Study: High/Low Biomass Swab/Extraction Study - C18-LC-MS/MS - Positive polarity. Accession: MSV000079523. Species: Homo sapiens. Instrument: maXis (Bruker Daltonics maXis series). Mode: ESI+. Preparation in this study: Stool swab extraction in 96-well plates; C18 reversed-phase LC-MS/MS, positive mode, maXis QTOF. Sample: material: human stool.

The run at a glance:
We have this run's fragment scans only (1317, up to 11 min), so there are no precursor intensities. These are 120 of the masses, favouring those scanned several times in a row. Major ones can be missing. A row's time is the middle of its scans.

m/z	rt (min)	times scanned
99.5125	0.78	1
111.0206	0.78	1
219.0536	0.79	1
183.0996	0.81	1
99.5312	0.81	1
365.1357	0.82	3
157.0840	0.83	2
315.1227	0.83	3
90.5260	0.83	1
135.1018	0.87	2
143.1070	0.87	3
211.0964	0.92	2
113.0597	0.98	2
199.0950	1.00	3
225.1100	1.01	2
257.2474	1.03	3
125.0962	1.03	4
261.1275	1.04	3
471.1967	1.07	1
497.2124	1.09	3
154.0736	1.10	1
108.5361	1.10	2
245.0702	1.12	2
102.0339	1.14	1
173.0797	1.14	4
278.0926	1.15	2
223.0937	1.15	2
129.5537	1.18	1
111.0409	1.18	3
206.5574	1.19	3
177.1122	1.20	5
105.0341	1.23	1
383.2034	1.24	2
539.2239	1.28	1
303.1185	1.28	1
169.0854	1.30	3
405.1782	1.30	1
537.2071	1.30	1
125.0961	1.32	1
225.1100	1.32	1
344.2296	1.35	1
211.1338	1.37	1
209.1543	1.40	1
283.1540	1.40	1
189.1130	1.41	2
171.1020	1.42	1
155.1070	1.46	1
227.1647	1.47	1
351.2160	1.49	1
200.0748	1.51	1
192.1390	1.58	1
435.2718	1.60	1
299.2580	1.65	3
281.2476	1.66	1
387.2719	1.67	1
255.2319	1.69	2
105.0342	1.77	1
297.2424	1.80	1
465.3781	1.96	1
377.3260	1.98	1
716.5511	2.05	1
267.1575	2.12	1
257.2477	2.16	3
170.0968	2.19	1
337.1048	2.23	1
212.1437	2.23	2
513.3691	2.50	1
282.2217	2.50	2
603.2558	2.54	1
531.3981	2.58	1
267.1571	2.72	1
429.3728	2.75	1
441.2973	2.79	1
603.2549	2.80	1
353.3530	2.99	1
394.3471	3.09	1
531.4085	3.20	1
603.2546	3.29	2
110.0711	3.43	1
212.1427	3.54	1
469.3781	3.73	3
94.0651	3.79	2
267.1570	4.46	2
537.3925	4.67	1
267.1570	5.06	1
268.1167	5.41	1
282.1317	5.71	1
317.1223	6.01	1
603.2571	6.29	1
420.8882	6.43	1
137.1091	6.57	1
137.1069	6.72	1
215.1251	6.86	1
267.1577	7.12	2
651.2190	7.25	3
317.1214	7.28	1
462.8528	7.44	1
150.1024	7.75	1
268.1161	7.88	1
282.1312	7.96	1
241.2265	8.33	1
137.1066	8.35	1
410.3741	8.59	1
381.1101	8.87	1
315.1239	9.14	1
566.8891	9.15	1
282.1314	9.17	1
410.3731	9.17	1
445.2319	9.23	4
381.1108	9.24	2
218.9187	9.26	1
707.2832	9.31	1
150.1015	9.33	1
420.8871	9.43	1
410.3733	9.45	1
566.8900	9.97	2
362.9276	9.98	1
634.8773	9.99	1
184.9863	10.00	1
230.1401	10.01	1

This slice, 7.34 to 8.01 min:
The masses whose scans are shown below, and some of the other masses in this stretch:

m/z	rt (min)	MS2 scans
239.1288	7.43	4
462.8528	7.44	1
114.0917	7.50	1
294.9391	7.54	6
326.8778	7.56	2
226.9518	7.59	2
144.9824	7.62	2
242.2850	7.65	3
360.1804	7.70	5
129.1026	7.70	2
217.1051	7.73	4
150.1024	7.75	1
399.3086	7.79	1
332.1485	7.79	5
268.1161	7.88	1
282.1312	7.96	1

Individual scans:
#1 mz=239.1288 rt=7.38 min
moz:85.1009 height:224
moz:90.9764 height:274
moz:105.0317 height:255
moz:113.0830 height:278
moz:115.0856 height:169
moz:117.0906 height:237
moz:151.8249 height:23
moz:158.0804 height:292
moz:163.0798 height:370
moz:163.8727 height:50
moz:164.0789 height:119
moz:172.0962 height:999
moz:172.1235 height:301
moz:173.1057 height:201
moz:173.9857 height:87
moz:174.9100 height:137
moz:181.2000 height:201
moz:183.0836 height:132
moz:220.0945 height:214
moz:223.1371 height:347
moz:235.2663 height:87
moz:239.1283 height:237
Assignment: Ion formula probably C13H19O4+. This scan alone may not settle the call. Some main peaks are unassigned, so the spectrum may be mixed.

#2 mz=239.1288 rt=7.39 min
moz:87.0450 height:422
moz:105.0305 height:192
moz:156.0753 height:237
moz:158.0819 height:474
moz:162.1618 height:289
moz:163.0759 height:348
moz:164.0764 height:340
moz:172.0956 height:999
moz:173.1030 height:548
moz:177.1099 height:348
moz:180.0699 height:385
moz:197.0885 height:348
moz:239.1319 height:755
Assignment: Small ions: 162.1618 C7H20N3O+, 87.0450 C4H7O2+.

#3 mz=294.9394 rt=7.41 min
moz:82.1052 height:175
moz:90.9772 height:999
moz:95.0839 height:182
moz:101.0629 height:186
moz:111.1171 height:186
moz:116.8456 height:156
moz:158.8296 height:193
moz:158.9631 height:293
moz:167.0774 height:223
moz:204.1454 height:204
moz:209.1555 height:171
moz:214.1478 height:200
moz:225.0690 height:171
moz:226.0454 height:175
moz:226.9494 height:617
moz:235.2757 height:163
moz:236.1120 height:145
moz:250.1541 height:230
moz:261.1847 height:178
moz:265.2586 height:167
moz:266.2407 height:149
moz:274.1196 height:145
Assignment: Unknown.

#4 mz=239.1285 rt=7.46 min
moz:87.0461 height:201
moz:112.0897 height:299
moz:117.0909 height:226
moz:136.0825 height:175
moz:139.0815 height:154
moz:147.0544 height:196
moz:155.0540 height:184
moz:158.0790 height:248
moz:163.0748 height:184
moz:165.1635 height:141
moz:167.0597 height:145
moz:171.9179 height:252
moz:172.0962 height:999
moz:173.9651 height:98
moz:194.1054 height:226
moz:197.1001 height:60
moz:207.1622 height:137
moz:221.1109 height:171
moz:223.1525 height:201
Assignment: Ion formula probably C13H19O4+. This scan alone may not settle the call. Some main peaks are unassigned, so the spectrum may be mixed.

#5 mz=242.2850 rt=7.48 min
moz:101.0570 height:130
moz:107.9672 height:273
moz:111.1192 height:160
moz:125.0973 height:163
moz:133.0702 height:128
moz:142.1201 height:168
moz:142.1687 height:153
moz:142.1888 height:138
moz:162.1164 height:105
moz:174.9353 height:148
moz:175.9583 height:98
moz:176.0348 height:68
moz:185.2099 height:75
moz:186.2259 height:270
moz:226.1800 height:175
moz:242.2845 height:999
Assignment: Ion formula probably C16H36N+. This scan alone may not settle the call. Some main peaks are unassigned, so the spectrum may be mixed.

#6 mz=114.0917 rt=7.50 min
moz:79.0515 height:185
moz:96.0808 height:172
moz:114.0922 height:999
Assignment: Ion formula probably C6H12NO+. This scan alone may not settle the call.

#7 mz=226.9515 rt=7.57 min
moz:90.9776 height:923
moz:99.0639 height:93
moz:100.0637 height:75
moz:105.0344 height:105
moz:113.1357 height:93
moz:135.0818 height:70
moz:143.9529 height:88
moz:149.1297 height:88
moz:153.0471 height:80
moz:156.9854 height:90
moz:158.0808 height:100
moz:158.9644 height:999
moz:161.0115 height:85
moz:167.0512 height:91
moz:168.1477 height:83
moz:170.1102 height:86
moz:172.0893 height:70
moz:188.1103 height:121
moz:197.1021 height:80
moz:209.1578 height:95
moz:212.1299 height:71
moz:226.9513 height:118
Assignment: Reads as salt cluster ion. This scan alone may not settle the call.

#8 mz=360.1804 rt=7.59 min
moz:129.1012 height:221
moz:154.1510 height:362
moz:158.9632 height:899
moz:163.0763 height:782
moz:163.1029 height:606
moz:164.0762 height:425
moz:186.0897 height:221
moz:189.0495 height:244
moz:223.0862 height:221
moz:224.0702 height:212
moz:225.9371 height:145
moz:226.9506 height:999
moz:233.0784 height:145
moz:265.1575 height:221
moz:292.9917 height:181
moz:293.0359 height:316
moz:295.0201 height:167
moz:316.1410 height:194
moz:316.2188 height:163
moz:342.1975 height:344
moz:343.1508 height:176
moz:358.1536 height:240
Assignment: Ion formula probably C20H26NO5+. This scan alone may not settle the call. Some main peaks are unassigned, so the spectrum may be mixed.

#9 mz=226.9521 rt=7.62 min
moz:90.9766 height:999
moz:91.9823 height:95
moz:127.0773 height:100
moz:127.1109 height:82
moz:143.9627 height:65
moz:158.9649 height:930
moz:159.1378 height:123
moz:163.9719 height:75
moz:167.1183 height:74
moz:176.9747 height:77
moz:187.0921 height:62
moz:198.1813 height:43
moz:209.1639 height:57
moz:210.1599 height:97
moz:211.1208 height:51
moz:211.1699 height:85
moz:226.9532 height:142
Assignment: Reads as salt cluster ion.

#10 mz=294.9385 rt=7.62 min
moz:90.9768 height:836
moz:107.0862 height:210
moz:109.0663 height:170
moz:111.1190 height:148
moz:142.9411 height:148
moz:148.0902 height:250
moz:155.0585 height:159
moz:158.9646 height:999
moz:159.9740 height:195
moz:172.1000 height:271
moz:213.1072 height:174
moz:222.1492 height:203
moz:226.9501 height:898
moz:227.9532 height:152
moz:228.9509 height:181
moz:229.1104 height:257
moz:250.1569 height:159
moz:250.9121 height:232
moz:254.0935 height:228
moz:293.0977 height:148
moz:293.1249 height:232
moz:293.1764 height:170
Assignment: Not annotated.

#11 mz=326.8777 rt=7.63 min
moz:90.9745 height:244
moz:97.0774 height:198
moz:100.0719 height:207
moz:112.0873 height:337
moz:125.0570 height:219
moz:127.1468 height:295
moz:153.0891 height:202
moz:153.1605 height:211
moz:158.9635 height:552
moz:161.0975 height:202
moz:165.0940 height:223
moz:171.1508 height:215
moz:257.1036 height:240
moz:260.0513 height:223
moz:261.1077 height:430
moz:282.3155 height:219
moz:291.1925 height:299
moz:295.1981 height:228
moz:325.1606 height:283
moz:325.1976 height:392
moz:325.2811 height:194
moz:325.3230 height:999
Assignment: Small ions: 97.0774 C5H9N2+.

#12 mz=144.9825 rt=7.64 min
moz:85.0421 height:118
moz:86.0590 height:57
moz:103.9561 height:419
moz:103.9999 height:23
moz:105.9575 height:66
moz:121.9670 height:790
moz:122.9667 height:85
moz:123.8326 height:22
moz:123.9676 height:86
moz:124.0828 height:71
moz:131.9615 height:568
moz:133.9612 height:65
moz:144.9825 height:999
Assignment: Reads as inorganic or metal-containing ion.

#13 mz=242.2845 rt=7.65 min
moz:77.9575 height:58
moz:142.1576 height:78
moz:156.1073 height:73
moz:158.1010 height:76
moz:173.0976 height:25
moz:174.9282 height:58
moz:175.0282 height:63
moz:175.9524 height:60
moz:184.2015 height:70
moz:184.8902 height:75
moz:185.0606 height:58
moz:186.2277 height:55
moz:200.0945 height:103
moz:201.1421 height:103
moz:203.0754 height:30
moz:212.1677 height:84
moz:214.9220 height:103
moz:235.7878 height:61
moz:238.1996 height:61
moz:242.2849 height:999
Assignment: Ion formula probably C16H36N+.

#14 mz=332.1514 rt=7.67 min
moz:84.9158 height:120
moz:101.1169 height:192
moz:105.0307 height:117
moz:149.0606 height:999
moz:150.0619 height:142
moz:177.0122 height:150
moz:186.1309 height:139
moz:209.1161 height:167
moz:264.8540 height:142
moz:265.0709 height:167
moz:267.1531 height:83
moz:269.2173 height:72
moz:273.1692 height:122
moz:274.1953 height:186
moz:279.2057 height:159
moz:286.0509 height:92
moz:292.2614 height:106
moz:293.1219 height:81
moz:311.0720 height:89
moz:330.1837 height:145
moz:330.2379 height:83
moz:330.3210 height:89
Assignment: Ion formula probably C18H22NO5+. This scan alone may not settle the call.

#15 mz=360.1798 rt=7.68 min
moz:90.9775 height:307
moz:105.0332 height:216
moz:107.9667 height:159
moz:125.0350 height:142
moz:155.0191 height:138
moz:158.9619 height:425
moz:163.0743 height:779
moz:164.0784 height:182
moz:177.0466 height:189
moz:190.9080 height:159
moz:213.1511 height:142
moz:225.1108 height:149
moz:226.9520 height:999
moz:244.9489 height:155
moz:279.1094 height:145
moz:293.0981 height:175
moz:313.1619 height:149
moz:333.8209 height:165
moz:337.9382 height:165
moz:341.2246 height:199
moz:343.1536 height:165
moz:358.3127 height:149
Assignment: Ion formula probably C20H26NO5+. This scan alone may not settle the call. Some main peaks are unassigned, so the spectrum may be mixed.

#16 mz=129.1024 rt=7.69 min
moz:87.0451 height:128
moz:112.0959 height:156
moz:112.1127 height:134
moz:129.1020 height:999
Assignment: Likely formula C6H12N2O ([M+H]+, ion C6H13N2O+).

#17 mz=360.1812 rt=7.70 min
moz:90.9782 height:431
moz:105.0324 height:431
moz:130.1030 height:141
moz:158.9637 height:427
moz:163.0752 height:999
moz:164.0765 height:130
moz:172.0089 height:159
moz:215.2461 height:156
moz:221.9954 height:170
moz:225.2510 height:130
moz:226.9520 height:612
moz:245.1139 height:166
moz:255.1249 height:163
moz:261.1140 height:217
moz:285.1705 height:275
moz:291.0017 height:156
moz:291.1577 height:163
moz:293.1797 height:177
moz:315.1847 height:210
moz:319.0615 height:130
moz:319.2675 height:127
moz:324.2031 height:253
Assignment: Ion formula probably C20H26NO5+. Some main peaks are unassigned, so the spectrum may be mixed.

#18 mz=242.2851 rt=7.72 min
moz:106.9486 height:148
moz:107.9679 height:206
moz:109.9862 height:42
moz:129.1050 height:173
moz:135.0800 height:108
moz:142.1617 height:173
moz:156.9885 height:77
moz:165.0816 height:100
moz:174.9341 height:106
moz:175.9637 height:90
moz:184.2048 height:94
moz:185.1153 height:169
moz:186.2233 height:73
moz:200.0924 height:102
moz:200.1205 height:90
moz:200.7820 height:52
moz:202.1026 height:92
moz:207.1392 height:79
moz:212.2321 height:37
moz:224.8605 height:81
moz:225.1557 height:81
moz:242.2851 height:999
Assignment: Ion formula probably C16H36N+.

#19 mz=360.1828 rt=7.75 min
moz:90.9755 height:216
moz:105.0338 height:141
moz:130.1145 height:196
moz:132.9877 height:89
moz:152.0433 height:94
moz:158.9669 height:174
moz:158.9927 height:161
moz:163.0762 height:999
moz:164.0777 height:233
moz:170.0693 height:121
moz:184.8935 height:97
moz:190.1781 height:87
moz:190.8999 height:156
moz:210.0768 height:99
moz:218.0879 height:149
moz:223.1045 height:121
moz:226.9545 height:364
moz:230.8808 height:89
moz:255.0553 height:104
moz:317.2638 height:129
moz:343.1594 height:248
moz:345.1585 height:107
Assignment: Ion formula probably C20H26NO5+. This scan alone may not settle the call.

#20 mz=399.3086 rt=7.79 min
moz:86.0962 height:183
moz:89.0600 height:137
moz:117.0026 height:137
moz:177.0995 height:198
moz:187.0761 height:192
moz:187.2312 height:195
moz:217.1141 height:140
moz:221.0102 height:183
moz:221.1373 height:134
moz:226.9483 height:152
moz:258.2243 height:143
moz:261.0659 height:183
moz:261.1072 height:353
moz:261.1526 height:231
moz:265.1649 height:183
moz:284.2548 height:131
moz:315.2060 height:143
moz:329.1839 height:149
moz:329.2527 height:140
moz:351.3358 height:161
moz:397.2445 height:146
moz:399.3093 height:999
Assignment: Small ions: 89.0600 C4H9O2+, 86.0962 C5H12N+. Often a marker: 89.0600 (polyethylene glycol unit), 86.0962 (leucine or isoleucine immonium); isomers are possible.

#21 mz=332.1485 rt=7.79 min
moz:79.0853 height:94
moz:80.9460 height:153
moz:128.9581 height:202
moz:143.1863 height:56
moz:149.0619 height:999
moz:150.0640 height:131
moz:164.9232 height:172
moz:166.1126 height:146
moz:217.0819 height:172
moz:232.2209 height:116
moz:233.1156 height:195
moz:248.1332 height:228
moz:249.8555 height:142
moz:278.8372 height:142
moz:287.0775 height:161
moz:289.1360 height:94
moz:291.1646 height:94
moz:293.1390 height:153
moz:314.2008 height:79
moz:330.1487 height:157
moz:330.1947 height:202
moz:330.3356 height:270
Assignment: Ion formula probably C18H22NO5+. This scan alone may not settle the call. Some main peaks are unassigned, so the spectrum may be mixed.

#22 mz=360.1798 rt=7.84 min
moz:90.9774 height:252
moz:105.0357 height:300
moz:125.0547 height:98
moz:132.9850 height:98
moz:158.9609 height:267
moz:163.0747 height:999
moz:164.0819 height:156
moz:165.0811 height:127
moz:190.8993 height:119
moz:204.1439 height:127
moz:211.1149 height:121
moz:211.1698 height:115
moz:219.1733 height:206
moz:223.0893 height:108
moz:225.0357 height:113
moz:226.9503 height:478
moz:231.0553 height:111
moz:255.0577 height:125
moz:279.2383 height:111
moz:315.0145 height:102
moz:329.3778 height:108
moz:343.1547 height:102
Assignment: Ion formula probably C20H26NO5+. This scan alone may not settle the call. Some main peaks are unassigned, so the spectrum may be mixed.

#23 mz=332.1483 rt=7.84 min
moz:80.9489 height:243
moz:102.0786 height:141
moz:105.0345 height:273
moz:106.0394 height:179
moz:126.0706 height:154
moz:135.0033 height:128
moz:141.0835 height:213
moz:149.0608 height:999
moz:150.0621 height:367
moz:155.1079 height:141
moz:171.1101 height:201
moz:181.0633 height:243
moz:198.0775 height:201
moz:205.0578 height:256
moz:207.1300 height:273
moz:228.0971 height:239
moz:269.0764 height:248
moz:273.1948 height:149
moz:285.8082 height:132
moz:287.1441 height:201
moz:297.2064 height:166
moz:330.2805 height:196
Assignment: Ion formula probably C18H22NO5+. This scan alone may not settle the call.

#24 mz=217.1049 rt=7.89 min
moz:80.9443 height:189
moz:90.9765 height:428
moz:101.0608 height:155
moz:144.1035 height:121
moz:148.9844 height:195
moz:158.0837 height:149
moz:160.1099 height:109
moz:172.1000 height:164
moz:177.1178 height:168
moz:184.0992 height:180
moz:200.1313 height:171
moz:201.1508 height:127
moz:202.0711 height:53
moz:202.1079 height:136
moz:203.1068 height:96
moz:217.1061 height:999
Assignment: Unknown.

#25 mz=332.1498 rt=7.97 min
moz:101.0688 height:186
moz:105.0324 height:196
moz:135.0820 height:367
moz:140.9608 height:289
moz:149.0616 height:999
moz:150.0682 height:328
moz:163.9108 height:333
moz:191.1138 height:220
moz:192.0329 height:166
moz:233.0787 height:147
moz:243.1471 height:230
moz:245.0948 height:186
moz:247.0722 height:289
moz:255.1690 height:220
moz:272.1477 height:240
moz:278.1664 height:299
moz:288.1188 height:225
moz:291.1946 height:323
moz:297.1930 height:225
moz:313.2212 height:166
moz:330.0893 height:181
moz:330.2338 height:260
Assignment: Ion formula probably C18H22NO5+. This scan alone may not settle the call. Some main peaks are unassigned, so the spectrum may be mixed.

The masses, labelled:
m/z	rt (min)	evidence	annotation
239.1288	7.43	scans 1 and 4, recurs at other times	tentatively C13H19O4+ (the spectrum may be mixed) (perhaps background, or a peak's tail)
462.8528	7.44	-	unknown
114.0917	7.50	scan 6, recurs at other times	tentatively C6H12NO+ (perhaps background, or a peak's tail)
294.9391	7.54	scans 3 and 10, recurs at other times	unknown (perhaps background, or a peak's tail)
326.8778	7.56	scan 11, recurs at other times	unknown (perhaps background, or a peak's tail)
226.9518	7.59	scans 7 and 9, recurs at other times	probably a salt cluster ion (perhaps background, or a peak's tail)
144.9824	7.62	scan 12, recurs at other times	probably an inorganic or metal-containing ion (perhaps background, or a peak's tail)
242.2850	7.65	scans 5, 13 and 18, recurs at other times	tentatively C16H36N+ (the spectrum may be mixed) (perhaps background, or a peak's tail)
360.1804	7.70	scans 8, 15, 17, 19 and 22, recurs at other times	tentatively C20H26NO5+ (the spectrum may be mixed) (perhaps background, or a peak's tail)
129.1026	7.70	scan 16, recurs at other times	probably C6H12N2O [M+H]+ (perhaps background, or a peak's tail)
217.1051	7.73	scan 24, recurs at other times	unknown (perhaps background, or a peak's tail)
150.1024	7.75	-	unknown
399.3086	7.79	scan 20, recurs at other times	unknown (perhaps background, or a peak's tail)
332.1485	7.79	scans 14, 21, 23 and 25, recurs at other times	tentatively C18H22NO5+ (perhaps background, or a peak's tail)
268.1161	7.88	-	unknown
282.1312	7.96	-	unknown